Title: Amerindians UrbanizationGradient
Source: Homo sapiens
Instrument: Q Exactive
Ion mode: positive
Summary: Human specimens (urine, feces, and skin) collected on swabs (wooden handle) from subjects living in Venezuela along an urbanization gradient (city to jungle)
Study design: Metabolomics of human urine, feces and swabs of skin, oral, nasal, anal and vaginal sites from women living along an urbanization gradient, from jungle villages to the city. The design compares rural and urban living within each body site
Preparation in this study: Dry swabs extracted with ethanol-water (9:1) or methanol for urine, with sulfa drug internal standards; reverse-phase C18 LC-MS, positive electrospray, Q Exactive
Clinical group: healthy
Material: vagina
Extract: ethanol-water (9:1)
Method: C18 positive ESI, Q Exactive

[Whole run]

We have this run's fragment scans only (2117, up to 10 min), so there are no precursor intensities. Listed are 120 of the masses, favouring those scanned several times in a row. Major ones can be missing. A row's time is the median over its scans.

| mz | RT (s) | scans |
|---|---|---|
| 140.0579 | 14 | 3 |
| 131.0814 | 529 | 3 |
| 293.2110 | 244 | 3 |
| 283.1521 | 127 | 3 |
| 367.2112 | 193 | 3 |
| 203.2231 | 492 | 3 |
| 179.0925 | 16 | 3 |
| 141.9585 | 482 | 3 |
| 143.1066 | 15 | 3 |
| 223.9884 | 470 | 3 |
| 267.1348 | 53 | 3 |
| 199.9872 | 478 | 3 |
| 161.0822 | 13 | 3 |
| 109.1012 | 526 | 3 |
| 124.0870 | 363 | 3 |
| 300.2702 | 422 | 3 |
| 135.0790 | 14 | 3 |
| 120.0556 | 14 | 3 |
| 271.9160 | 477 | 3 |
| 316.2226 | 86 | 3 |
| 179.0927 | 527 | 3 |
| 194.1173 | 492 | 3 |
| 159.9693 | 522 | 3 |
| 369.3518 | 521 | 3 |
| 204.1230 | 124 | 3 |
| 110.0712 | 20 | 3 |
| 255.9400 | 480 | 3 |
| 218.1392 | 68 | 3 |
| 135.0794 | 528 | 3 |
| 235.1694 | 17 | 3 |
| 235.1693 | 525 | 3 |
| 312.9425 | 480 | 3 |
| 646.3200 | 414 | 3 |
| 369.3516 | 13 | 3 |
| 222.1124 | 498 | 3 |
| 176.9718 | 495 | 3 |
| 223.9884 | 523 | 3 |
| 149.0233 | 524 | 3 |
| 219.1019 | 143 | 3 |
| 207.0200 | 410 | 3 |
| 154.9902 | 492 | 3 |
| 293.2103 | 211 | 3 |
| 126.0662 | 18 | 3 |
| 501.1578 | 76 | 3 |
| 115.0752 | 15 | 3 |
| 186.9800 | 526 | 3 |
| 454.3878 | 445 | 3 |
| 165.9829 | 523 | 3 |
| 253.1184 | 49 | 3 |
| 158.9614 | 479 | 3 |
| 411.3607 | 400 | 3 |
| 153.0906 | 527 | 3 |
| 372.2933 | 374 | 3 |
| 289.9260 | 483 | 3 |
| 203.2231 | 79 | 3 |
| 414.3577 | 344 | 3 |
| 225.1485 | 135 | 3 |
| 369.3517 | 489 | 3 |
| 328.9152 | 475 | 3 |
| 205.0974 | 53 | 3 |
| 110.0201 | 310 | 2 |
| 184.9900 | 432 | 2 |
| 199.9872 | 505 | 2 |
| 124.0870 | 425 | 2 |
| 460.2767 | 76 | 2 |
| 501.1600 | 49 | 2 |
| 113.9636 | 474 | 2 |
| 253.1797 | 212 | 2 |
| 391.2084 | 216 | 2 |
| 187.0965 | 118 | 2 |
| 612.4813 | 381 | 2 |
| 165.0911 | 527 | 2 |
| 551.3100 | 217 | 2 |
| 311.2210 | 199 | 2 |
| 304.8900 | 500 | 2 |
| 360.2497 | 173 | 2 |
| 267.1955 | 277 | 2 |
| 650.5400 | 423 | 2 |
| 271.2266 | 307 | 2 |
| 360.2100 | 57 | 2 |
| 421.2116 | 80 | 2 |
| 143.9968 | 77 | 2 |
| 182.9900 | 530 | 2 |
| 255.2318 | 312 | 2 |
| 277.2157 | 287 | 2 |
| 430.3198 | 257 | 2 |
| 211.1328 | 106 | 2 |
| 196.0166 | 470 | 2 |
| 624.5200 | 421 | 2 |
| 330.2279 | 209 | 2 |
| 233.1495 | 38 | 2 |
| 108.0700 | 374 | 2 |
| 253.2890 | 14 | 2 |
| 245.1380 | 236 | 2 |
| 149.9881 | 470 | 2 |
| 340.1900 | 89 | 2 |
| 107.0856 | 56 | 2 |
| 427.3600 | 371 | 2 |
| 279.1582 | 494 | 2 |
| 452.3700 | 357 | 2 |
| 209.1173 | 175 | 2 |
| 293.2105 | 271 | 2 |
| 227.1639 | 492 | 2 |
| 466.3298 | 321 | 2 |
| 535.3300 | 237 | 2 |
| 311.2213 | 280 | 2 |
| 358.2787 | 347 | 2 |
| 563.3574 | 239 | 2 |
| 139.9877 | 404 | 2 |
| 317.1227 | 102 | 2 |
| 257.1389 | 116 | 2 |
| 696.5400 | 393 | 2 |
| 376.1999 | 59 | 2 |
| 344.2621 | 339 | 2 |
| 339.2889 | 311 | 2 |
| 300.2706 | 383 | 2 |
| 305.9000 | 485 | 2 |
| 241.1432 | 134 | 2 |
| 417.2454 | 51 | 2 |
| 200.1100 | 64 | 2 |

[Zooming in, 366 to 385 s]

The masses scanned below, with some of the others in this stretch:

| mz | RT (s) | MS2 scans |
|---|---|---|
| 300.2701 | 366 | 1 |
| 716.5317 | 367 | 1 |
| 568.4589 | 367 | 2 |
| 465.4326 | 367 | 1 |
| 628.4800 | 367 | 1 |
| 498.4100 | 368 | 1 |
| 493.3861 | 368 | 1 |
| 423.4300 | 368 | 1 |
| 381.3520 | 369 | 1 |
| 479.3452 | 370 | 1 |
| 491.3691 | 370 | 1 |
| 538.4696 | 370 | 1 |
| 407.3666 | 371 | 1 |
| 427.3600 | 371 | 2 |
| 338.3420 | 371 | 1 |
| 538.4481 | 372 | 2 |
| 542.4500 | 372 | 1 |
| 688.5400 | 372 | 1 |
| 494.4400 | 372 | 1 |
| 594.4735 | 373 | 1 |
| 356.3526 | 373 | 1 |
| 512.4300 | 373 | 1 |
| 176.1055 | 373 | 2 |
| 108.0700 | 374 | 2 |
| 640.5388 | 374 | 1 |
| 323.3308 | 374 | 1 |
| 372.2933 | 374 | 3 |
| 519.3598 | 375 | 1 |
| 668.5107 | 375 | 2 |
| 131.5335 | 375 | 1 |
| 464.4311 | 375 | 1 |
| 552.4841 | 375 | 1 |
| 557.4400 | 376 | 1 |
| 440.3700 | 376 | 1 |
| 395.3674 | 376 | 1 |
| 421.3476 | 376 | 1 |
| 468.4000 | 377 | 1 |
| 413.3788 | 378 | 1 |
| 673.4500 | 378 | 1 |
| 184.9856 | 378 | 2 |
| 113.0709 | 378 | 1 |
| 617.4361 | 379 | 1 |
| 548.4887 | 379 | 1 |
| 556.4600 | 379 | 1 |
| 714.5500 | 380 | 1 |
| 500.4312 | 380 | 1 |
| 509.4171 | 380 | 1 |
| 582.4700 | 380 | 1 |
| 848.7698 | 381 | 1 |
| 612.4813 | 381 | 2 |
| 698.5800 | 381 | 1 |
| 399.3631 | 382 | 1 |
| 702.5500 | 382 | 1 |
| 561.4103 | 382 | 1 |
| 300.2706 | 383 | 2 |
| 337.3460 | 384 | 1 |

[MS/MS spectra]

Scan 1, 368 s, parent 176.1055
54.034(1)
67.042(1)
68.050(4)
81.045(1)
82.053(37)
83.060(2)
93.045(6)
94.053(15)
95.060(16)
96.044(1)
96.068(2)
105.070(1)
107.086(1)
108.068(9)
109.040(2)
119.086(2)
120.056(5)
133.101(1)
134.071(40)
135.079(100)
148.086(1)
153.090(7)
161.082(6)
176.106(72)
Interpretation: No annotation.

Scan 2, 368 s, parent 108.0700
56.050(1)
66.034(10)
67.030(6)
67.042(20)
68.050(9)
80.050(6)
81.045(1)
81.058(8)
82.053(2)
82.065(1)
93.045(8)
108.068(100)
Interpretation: Fragments with one fitting formula: 93.045 C5H5N2+, 81.045 C4H5N2+, 80.050 C5H6N+, 68.050 C4H6N+, 67.030 C3H3N2+, 66.034 C4H4N+.

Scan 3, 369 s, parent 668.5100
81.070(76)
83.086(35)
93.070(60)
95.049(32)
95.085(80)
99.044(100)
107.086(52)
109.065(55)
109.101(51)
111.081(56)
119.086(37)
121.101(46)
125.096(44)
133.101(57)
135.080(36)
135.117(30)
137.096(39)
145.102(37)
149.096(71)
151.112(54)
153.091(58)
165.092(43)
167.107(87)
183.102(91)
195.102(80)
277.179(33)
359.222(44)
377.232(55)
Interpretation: Likely formula C38H66O8 ([M+NH4]+, ion C38H70NO8+).
Peak formulas, by exact mass:
  m/z 359.222 C22H31O4+
  m/z 277.179 C17H25O3+
  m/z 195.102 C11H15O3+
  m/z 183.102 C10H15O3+
  m/z 167.107 C10H15O2+
  m/z 165.092 C10H13O2+
  m/z 153.091 C9H13O2+
  m/z 151.112 C10H15O+
  m/z 149.096 C10H13O+
  m/z 145.102 C11H13+
  m/z 137.096 C9H13O+
  m/z 135.117 C10H15+
  m/z 135.080 C9H11O+
  m/z 125.096 C8H13O+
  m/z 119.086 C9H11+
  m/z 111.081 C7H11O+
  m/z 109.101 C8H13+
  m/z 109.065 C7H9O+
  m/z 107.086 C8H11+
  m/z 99.044 C5H7O2+
  m/z 95.085 C7H11+
  m/z 95.049 C6H7O+
  m/z 93.070 C7H9+
  m/z 83.086 C6H11+
  m/z 81.070 C6H9+

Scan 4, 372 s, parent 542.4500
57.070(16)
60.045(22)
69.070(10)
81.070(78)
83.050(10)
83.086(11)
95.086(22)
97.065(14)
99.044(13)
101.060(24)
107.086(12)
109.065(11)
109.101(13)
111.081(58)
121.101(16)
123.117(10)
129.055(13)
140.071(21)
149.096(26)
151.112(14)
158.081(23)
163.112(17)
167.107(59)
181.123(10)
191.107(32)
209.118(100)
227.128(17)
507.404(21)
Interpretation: Fragments with one fitting formula: 163.112 C11H15O+, 151.112 C10H15O+, 123.117 C9H15+, 109.101 C8H13+, 107.086 C8H11+, 95.086 C7H11+, 83.086 C6H11+, 83.050 C5H7O+, 81.070 C6H9+, 69.070 C5H9+, 60.045 C2H6NO+, 57.070 C4H9+.

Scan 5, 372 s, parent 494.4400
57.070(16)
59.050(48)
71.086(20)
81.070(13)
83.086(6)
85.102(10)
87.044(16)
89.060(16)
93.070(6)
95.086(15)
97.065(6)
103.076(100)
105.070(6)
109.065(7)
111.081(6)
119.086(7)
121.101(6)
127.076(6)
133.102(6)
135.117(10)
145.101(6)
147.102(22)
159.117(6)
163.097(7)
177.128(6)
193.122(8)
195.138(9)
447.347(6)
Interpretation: Likely formula C27H56O6 ([M+NH4]+, ion C27H60NO6+).
Peak formulas, by exact mass:
  m/z 195.138 C12H19O2+
  m/z 193.122 C12H17O2+
  m/z 177.128 C12H17O+
  m/z 163.097 C7H15O4+
  m/z 159.117 C12H15+
  m/z 147.102 C7H15O3+
  m/z 145.101 C11H13+
  m/z 135.117 C10H15+
  m/z 127.076 C7H11O2+
  m/z 119.086 C9H11+
  m/z 111.081 C7H11O+
  m/z 109.065 C7H9O+
  m/z 105.070 C8H9+
  m/z 103.076 C5H11O2+
  m/z 97.065 C6H9O+
  m/z 95.086 C7H11+
  m/z 93.070 C7H9+
  m/z 87.044 C4H7O2+
  m/z 85.102 C6H13+
  m/z 83.086 C6H11+
  m/z 81.070 C6H9+
  m/z 71.086 C5H11+
  m/z 59.050 C3H7O+
  m/z 57.070 C4H9+
Chance of each structure for C27H56O6 [M+NH4]+:
  CCCCCCCCCCCCCCCCOCCOCCOCCOCCOCCOC 35%
  CCCCCCCCCCCCCCCCOCC(COCCOCCOCCOC)OC (in silico) 3%
  not listed 62%

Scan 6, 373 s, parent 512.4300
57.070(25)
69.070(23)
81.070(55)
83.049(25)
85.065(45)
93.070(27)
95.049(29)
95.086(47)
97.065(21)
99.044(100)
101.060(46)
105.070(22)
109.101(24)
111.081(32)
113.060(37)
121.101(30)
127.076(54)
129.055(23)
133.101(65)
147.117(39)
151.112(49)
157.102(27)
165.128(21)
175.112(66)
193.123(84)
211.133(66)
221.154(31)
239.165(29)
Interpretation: Likely formula C30H54O5 ([M+NH4]+, ion C30H58NO5+).
Peak formulas, by exact mass:
  m/z 239.165 C14H23O3+
  m/z 221.154 C14H21O2+
  m/z 211.133 C12H19O3+
  m/z 193.123 C12H17O2+
  m/z 175.112 C12H15O+
  m/z 165.128 C11H17O+
  m/z 157.102 C12H13+
  m/z 151.112 C10H15O+
  m/z 147.117 C11H15+
  m/z 129.055 C6H9O3+
  m/z 127.076 C7H11O2+
  m/z 113.060 C6H9O2+
  m/z 111.081 C7H11O+
  m/z 109.101 C8H13+
  m/z 105.070 C8H9+
  m/z 101.060 C5H9O2+
  m/z 99.044 C5H7O2+
  m/z 97.065 C6H9O+
  m/z 95.086 C7H11+
  m/z 95.049 C6H7O+
  m/z 93.070 C7H9+
  m/z 85.065 C5H9O+
  m/z 83.049 C5H7O+
  m/z 81.070 C6H9+
  m/z 69.070 C5H9+
  m/z 57.070 C4H9+

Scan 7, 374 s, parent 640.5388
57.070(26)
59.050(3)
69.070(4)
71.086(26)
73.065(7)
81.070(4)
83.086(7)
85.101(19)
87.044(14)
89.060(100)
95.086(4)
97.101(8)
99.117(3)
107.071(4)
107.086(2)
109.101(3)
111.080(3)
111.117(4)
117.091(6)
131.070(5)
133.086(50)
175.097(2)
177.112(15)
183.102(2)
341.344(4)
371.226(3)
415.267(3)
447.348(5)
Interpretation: [M+NH4]+ of C34H70O9; a weak lead is CCCCCCCCCCCCCCCCCCOCCOCCOCCOCCOCCOCCOCCOCCO or something close to it. Likely class: Organooxygen compounds.
Peak formulas, by exact mass:
  m/z 131.070 C6H11O3+
  m/z 117.091 C6H13O2+
  m/z 111.117 C8H15+
  m/z 97.101 C7H13+
  m/z 95.086 C7H11+
  m/z 87.044 C4H7O2+
  m/z 85.101 C6H13+
  m/z 83.086 C6H11+
  m/z 73.065 C4H9O+
  m/z 71.086 C5H11+
  m/z 69.070 C5H9+
  m/z 57.070 C4H9+

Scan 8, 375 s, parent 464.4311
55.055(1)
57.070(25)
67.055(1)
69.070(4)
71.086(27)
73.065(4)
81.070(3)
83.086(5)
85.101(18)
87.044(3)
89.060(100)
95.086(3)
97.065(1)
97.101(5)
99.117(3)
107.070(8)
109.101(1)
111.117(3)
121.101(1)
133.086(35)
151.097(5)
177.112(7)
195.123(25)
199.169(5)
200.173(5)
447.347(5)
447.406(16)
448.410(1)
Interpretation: [M+NH4]+ of C26H54O5; a weak lead is 2-[2-[2-(2-octadecoxyethoxy)ethoxy]ethoxy]ethanol, CCCCCCCCCCCCCCCCCCOCCOCCOCCOCCO or something close to it. Likely class: Organooxygen compounds.
Peak formulas, by exact mass:
  m/z 447.406 C26H55O5+ loss of NH3
  m/z 199.169 C12H23O2+
  m/z 195.123 C8H19O5+
  m/z 151.097 C6H15O4+
  m/z 107.070 C4H11O3+
  m/z 97.101 C7H13+
  m/z 85.101 C6H13+
  m/z 83.086 C6H11+
  m/z 71.086 C5H11+
  m/z 69.070 C5H9+
  m/z 57.070 C4H9+

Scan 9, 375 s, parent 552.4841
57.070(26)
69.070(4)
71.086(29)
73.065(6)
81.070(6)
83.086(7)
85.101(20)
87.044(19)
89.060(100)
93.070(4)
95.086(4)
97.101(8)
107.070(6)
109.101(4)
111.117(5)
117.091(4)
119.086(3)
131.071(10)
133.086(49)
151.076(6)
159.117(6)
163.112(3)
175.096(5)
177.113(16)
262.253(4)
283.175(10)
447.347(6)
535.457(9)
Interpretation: Likely formula C30H62O7 ([M+NH4]+, ion C30H66NO7+).
Peak formulas, by exact mass:
  m/z 535.457 C30H63O7+ loss of NH3
  m/z 283.175 C12H27O7+
  m/z 175.096 C8H15O4+
  m/z 159.117 C12H15+
  m/z 151.076 C9H11O2+
  m/z 131.071 C6H11O3+
  m/z 111.117 C8H15+
  m/z 107.070 C4H11O3+
  m/z 97.101 C7H13+
  m/z 95.086 C7H11+
  m/z 87.044 C4H7O2+
  m/z 85.101 C6H13+
  m/z 83.086 C6H11+
  m/z 81.070 C6H9+
  m/z 73.065 C4H9O+
  m/z 71.086 C5H11+
  m/z 69.070 C5H9+
  m/z 57.070 C4H9+
Chance of each structure for C30H62O7 [M+NH4]+:
  CCCCCCCCCCCCCCCCCCOCCOCCOCCOCCOCCOCCO 38%
  not listed 62%

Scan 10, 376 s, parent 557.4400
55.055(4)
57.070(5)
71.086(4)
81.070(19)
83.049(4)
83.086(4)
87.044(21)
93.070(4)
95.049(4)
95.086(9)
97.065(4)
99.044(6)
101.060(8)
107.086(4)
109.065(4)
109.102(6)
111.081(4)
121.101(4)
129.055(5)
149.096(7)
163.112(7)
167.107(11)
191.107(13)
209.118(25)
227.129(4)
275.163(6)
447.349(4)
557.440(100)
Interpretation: Appears at about the same time as scan 9, and together they fit one molecule, C30H62O7, as [M+NH4]+ there and [M+Na]+ here. [M+Na]+ of C30H62O7; a weak lead is CCCCCCCCCCCCCCCCCCOCCOCCOCCOCCOCCOCCO or something close to it. Likely class: Organooxygen compounds. Another ion of the same compound would help confirm this.
Peak formulas, by exact mass:
  m/z 557.440 C30H62NaO7+ (precursor)
  m/z 227.129 C12H19O4+
  m/z 209.118 C12H17O3+
  m/z 191.107 C12H15O2+
  m/z 167.107 C10H15O2+
  m/z 163.112 C11H15O+
  m/z 149.096 C10H13O+
  m/z 129.055 C6H9O3+
  m/z 111.081 C7H11O+
  m/z 109.102 C8H13+
  m/z 109.065 C7H9O+
  m/z 107.086 C8H11+
  m/z 101.060 C5H9O2+
  m/z 99.044 C5H7O2+
  m/z 97.065 C6H9O+
  m/z 95.086 C7H11+
  m/z 95.049 C6H7O+
  m/z 93.070 C7H9+
  m/z 87.044 C4H7O2+
  m/z 83.086 C6H11+
  m/z 83.049 C5H7O+
  m/z 81.070 C6H9+
  m/z 71.086 C5H11+
  m/z 57.070 C4H9+
  m/z 55.055 C4H7+

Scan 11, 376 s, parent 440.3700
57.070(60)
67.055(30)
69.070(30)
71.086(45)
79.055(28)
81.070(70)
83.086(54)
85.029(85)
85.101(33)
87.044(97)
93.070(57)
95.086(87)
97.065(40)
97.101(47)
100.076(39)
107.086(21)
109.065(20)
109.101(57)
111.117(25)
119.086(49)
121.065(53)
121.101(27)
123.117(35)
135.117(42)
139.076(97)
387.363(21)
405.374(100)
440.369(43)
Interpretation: Fragments with one fitting formula: 135.117 C10H15+, 123.117 C9H15+, 119.086 C9H11+, 111.117 C8H15+, 109.101 C8H13+, 107.086 C8H11+, 97.101 C7H13+, 97.065 C6H9O+, 95.086 C7H11+, 93.070 C7H9+, 87.044 C4H7O2+, 85.101 C6H13+, 85.029 C4H5O2+, 83.086 C6H11+, 81.070 C6H9+, 79.055 C6H7+, 71.086 C5H11+, 69.070 C5H9+, 67.055 C5H7+, 57.070 C4H9+.

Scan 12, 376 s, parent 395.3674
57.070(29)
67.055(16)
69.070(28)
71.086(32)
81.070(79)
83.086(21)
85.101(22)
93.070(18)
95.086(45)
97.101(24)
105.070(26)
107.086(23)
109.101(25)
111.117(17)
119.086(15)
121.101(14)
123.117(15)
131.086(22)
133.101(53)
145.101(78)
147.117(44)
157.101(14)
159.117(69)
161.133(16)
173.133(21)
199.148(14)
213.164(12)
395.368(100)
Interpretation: Likely formula C29H50O2 ([M+H-2H2O]+, ion C29H47+). Likely class: Steroids and steroid derivatives.
Peak formulas, by exact mass:
  m/z 395.368 C29H47+ (precursor)
  m/z 213.164 C16H21+ loss of C13H26
  m/z 199.148 C15H19+ loss of C14H28
  m/z 173.133 C13H17+
  m/z 161.133 C12H17+
  m/z 159.117 C12H15+
  m/z 157.101 C12H13+
  m/z 147.117 C11H15+
  m/z 145.101 C11H13+
  m/z 131.086 C10H11+
  m/z 123.117 C9H15+
  m/z 119.086 C9H11+
  m/z 111.117 C8H15+
  m/z 109.101 C8H13+
  m/z 107.086 C8H11+
  m/z 105.070 C8H9+
  m/z 97.101 C7H13+
  m/z 95.086 C7H11+
  m/z 93.070 C7H9+
  m/z 85.101 C6H13+
  m/z 83.086 C6H11+
  m/z 81.070 C6H9+
  m/z 71.086 C5H11+
  m/z 69.070 C5H9+
  m/z 67.055 C5H7+
  m/z 57.070 C4H9+

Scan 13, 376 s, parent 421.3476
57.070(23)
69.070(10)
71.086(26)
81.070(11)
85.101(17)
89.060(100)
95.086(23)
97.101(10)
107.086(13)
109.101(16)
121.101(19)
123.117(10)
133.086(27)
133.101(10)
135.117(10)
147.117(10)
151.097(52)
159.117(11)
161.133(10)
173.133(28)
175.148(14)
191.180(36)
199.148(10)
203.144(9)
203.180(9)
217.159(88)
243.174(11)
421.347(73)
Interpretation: Ion formula C30H45O+; adduct and structure open. A better scan would help confirm this.
Peak formulas, by exact mass:
  m/z 421.347 C30H45O+ (precursor)
  m/z 243.174 C17H23O+ loss of C13H22
  m/z 217.159 C15H21O+
  m/z 203.180 C15H23+
  m/z 203.144 C14H19O+
  m/z 199.148 C15H19+
  m/z 191.180 C14H23+
  m/z 175.148 C13H19+
  m/z 173.133 C13H17+
  m/z 161.133 C12H17+
  m/z 159.117 C12H15+
  m/z 147.117 C11H15+
  m/z 135.117 C10H15+
  m/z 123.117 C9H15+
  m/z 109.101 C8H13+
  m/z 107.086 C8H11+
  m/z 97.101 C7H13+
  m/z 95.086 C7H11+
  m/z 85.101 C6H13+
  m/z 81.070 C6H9+
  m/z 71.086 C5H11+
  m/z 69.070 C5H9+
  m/z 57.070 C4H9+

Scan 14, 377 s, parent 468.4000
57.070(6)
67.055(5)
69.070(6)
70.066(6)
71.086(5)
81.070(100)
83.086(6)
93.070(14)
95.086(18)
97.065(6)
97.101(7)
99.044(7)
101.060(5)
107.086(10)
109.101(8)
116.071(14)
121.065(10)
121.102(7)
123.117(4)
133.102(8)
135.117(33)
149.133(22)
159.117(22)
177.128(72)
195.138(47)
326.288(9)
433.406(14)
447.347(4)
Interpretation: Fragments with one fitting formula: 159.117 C12H15+, 149.133 C11H17+, 135.117 C10H15+, 116.071 C5H10NO2+, 109.101 C8H13+, 107.086 C8H11+, 97.101 C7H13+, 97.065 C6H9O+, 95.086 C7H11+, 93.070 C7H9+, 83.086 C6H11+, 81.070 C6H9+, 70.066 C4H8N+, 69.070 C5H9+, 57.070 C4H9+.

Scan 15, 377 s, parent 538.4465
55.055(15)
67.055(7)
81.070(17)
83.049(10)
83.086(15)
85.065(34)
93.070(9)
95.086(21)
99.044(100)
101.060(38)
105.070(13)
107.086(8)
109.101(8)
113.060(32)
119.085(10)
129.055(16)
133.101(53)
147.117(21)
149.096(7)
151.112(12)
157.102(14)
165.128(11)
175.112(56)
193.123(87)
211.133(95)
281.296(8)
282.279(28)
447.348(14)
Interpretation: Ion formula probably C32H60NO5+. A better scan would help confirm this.
Peak formulas, by exact mass:
  m/z 282.279 C18H36NO+
  m/z 211.133 C12H19O3+
  m/z 193.123 C12H17O2+
  m/z 175.112 C12H15O+
  m/z 165.128 C11H17O+
  m/z 157.102 C12H13+
  m/z 151.112 C10H15O+
  m/z 149.096 C10H13O+
  m/z 147.117 C11H15+
  m/z 129.055 C6H9O3+
  m/z 119.085 C9H11+
  m/z 113.060 C6H9O2+
  m/z 109.101 C8H13+
  m/z 107.086 C8H11+
  m/z 105.070 C8H9+
  m/z 101.060 C5H9O2+
  m/z 99.044 C5H7O2+
  m/z 95.086 C7H11+
  m/z 93.070 C7H9+
  m/z 85.065 C5H9O+
  m/z 83.086 C6H11+
  m/z 83.049 C5H7O+
  m/z 81.070 C6H9+
  m/z 67.055 C5H7+
  m/z 55.055 C4H7+

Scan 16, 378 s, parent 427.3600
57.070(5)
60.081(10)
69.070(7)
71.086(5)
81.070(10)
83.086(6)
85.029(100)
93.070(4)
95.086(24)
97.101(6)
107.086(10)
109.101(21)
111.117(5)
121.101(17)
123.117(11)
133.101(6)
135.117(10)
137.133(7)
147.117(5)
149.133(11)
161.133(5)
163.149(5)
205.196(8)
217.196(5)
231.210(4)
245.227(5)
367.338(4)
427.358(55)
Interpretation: Ion formula probably C29H47O2+. A better scan would help confirm this.
Peak formulas, by exact mass:
  m/z 427.358 C29H47O2+ (precursor)
  m/z 245.227 C18H29+ loss of C11H18O2
  m/z 231.210 C17H27+ loss of C12H20O2
  m/z 217.196 C16H25+
  m/z 205.196 C15H25+
  m/z 163.149 C12H19+
  m/z 161.133 C12H17+
  m/z 149.133 C11H17+
  m/z 147.117 C11H15+
  m/z 137.133 C10H17+
  m/z 135.117 C10H15+
  m/z 123.117 C9H15+
  m/z 111.117 C8H15+
  m/z 109.101 C8H13+
  m/z 107.086 C8H11+
  m/z 97.101 C7H13+
  m/z 95.086 C7H11+
  m/z 93.070 C7H9+
  m/z 85.029 C4H5O2+
  m/z 83.086 C6H11+
  m/z 81.070 C6H9+
  m/z 71.086 C5H11+
  m/z 69.070 C5H9+
  m/z 57.070 C4H9+

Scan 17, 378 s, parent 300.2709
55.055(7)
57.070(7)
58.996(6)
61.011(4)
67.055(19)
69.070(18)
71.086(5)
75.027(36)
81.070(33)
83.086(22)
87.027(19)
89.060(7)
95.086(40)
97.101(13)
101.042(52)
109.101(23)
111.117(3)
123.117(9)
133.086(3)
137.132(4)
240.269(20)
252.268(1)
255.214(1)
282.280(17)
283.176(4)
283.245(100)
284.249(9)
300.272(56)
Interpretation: Likely formula C18H37NS ([M+H]+, ion C18H38NS+).
Peak formulas, by exact mass:
  m/z 300.272 C18H38NS+ (precursor)
  m/z 283.245 C18H35S+ loss of NH3
  m/z 240.269 C16H34N+ loss of C2H4S
  m/z 137.132 C10H17+
  m/z 123.117 C9H15+
  m/z 109.101 C8H13+
  m/z 101.042 C5H9S+ loss of C13H29N
  m/z 97.101 C7H13+
  m/z 95.086 C7H11+
  m/z 87.027 C4H7S+
  m/z 83.086 C6H11+
  m/z 81.070 C6H9+
  m/z 75.027 C3H7S+
  m/z 71.086 C5H11+
  m/z 69.070 C5H9+
  m/z 67.055 C5H7+
  m/z 58.996 C2H3S+
  m/z 57.070 C4H9+
  m/z 55.055 C4H7+

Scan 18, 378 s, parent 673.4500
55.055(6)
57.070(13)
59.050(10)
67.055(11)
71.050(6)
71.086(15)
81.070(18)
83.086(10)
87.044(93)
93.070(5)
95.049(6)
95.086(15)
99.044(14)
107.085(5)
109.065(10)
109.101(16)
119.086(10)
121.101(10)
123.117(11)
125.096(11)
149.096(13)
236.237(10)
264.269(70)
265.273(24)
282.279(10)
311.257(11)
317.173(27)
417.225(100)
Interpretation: Fragments with one fitting formula: 125.096 C8H13O+, 123.117 C9H15+, 119.086 C9H11+, 109.101 C8H13+, 109.065 C7H9O+, 95.086 C7H11+, 93.070 C7H9+, 87.044 C4H7O2+, 83.086 C6H11+, 81.070 C6H9+, 71.086 C5H11+, 71.050 C4H7O+, 67.055 C5H7+, 59.050 C3H7O+, 57.070 C4H9+, 55.055 C4H7+.

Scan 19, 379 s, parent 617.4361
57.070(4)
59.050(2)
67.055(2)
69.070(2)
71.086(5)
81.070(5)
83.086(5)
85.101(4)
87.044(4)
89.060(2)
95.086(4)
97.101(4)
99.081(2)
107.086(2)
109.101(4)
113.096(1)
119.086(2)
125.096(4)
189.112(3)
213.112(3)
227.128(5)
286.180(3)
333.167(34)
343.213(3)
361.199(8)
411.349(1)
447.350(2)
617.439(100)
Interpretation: Ion formula probably C35H62NaO7+. A better scan would help confirm this.
Peak formulas, by exact mass:
  m/z 617.439 C35H62NaO7+ (precursor)
  m/z 447.350 C28H47O4+ loss of C7H15NaO3
  m/z 361.199 C19H30NaO5+
  m/z 343.213 C18H31O6+
  m/z 333.167 C17H26NaO5+
  m/z 227.128 C12H19O4+
  m/z 213.112 C11H17O4+
  m/z 189.112 C9H17O4+
  m/z 125.096 C8H13O+
  m/z 119.086 C9H11+
  m/z 109.101 C8H13+
  m/z 107.086 C8H11+
  m/z 99.081 C6H11O+
  m/z 97.101 C7H13+
  m/z 95.086 C7H11+
  m/z 87.044 C4H7O2+
  m/z 85.101 C6H13+
  m/z 83.086 C6H11+
  m/z 81.070 C6H9+
  m/z 71.086 C5H11+
  m/z 69.070 C5H9+
  m/z 67.055 C5H7+
  m/z 59.050 C3H7O+
  m/z 57.070 C4H9+

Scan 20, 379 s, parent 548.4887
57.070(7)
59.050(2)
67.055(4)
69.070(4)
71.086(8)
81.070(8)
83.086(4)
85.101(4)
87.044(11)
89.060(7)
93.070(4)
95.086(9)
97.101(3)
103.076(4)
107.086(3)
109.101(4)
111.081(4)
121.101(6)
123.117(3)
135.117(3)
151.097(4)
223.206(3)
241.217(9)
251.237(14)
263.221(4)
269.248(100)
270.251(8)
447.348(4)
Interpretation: Ranked ion formulas (unconfirmed): C31H66NO6+ 0.60. Top candidate: [M+NH4]+ of C31H62O6. Assuming C31H66NO6+: fragments: 269.248 C17H33O2+, 251.237 C17H31O+, 241.217 C15H29O2+, 151.097 C6H15O4+, 111.081 C7H11O+, 109.101 C8H13+, 103.076 C5H11O2+, 95.086 C7H11+, 87.044 C4H7O2+, 83.086 C6H11+, 81.070 C6H9+, 71.086 C5H11+, 57.070 C4H9+.

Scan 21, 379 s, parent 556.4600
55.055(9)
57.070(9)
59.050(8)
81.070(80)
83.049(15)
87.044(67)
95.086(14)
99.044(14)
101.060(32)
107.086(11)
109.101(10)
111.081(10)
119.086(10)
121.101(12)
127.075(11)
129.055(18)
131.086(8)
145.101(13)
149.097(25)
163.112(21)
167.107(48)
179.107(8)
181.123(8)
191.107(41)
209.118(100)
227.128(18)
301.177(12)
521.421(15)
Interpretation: Likely formula C32H58O6 ([M+NH4]+, ion C32H62NO6+).
Peak formulas, by exact mass:
  m/z 521.421 C32H57O5+ loss of H2O + NH3
  m/z 227.128 C12H19O4+
  m/z 209.118 C12H17O3+
  m/z 191.107 C12H15O2+
  m/z 181.123 C11H17O2+
  m/z 179.107 C11H15O2+
  m/z 167.107 C10H15O2+
  m/z 163.112 C11H15O+
  m/z 149.097 C10H13O+
  m/z 145.101 C11H13+
  m/z 131.086 C10H11+
  m/z 129.055 C6H9O3+
  m/z 127.075 C7H11O2+
  m/z 119.086 C9H11+
  m/z 111.081 C7H11O+
  m/z 109.101 C8H13+
  m/z 107.086 C8H11+
  m/z 101.060 C5H9O2+
  m/z 99.044 C5H7O2+
  m/z 95.086 C7H11+
  m/z 87.044 C4H7O2+
  m/z 83.049 C5H7O+
  m/z 81.070 C6H9+
  m/z 59.050 C3H7O+
  m/z 57.070 C4H9+
  m/z 55.055 C4H7+

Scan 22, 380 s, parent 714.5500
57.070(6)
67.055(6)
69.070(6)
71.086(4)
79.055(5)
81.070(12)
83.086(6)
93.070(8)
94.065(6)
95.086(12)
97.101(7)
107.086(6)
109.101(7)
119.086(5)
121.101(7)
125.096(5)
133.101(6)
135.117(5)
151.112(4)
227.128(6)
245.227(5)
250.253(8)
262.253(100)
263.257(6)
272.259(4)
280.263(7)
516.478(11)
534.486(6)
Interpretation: Tentatively the lipid HexCer 34:2;O3 (C40H75NO9, [M+H]+).
Peak formulas, by exact mass:
  m/z 534.486 C34H64NO3+ loss of C6H12O6
  m/z 516.478 C34H62NO2+ loss of C6H14O7
  m/z 280.263 C18H34NO+
  m/z 272.259 C16H34NO2+
  m/z 262.253 C18H32N+
  m/z 250.253 C17H32N+
  m/z 245.227 C18H29+
  m/z 227.128 C12H19O4+
  m/z 135.117 C10H15+
  m/z 125.096 C8H13O+
  m/z 119.086 C9H11+
  m/z 109.101 C8H13+
  m/z 107.086 C8H11+
  m/z 97.101 C7H13+
  m/z 95.086 C7H11+
  m/z 94.065 C6H8N+
  m/z 93.070 C7H9+
  m/z 83.086 C6H11+
  m/z 81.070 C6H9+
  m/z 79.055 C6H7+
  m/z 69.070 C5H9+
  m/z 67.055 C5H7+
  m/z 57.070 C4H9+

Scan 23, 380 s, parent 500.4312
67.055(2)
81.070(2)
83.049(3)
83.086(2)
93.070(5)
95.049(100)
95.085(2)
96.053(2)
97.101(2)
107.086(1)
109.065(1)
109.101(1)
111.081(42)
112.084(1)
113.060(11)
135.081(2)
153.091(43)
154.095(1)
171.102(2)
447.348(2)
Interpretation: Ranked ion formulas (unconfirmed): C29H58NO5+ 0.79. Assuming C29H58NO5+: assigned ions: 153.091 C9H13O2+, 113.060 C6H9O2+, 111.081 C7H11O+, 95.049 C6H7O+, 93.070 C7H9+.

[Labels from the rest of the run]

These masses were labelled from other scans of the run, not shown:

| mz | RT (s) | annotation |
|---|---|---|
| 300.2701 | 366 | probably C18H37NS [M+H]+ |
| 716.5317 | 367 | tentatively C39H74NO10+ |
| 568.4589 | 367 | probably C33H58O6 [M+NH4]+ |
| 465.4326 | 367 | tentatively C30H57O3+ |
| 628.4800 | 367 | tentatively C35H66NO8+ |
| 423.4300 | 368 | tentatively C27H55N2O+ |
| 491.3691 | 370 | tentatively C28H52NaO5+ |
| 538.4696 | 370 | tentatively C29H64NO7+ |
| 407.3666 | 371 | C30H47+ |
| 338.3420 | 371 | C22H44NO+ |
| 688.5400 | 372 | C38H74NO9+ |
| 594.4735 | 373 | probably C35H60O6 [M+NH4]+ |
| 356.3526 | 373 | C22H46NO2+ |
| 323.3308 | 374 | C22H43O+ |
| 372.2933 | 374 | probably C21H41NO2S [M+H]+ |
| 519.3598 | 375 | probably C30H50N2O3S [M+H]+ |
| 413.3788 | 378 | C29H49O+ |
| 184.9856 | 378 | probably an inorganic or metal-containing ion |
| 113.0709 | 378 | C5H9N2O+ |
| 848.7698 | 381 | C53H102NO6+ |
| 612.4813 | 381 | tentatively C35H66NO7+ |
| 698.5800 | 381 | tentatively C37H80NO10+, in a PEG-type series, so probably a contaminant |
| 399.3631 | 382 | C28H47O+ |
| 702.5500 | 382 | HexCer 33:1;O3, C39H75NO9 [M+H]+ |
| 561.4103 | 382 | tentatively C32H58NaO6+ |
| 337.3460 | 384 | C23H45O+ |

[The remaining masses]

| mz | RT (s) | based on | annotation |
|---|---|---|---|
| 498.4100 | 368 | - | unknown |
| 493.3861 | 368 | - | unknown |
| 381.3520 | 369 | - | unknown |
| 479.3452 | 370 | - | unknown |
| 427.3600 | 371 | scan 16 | tentatively C29H47O2+ |
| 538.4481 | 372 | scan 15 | tentatively C32H60NO5+ |
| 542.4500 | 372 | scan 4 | unknown |
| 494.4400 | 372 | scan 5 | probably C27H56O6 [M+NH4]+ |
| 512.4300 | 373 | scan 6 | probably C30H54O5 [M+NH4]+ |
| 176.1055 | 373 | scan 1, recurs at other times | unknown (perhaps background, or a peak's tail) |
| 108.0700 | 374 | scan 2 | unknown |
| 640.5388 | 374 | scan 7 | tentatively CCCCCCCCCCCCCCCCCCOCCOCCOCCOCCOCCOCCOCCOCCO or an isomer, C34H70O9 [M+NH4]+, usually a lab contaminant |
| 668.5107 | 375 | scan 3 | probably C38H66O8 [M+NH4]+ |
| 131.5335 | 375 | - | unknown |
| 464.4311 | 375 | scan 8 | tentatively 2-[2-[2-(2-octadecoxyethoxy)ethoxy]ethoxy]ethanol or an isomer, C26H54O5 [M+NH4]+, usually a lab contaminant |
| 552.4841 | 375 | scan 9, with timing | probably [M+NH4]+ of the molecule that gives 557.4400 (tentatively CCCCCCCCCCCCCCCCCCOCCOCCOCCOCCOCCOCCO or an isomer), usually a lab contaminant |
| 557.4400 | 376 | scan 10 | tentatively CCCCCCCCCCCCCCCCCCOCCOCCOCCOCCOCCOCCO or an isomer, C30H62O7 [M+Na]+, usually a lab contaminant |
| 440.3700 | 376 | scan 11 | unknown |
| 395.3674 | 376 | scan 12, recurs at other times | probably C29H50O2 [M+H-2H2O]+ (perhaps background, or a peak's tail) |
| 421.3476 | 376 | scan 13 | probably C30H45O+ |
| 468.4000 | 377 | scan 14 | unknown |
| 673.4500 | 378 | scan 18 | unknown |
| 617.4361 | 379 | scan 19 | tentatively C35H62NaO7+ |
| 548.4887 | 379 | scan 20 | unknown |
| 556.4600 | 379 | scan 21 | probably C32H58O6 [M+NH4]+ |
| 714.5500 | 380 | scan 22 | tentatively HexCer 34:2;O3, C40H75NO9 [M+H]+ |
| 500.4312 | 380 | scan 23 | unknown |
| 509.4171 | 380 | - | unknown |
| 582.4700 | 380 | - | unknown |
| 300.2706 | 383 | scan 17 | probably C18H37NS [M+H]+ |

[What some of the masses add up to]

- At 376 s, 2 masses probably come from one molecule, tentatively CCCCCCCCCCCCCCCCCCOCCOCCOCCOCCOCCOCCO or an isomer (C30H62O7), usually a lab contaminant: 557.4400 [M+Na]+ and 552.4841 [M+NH4]+.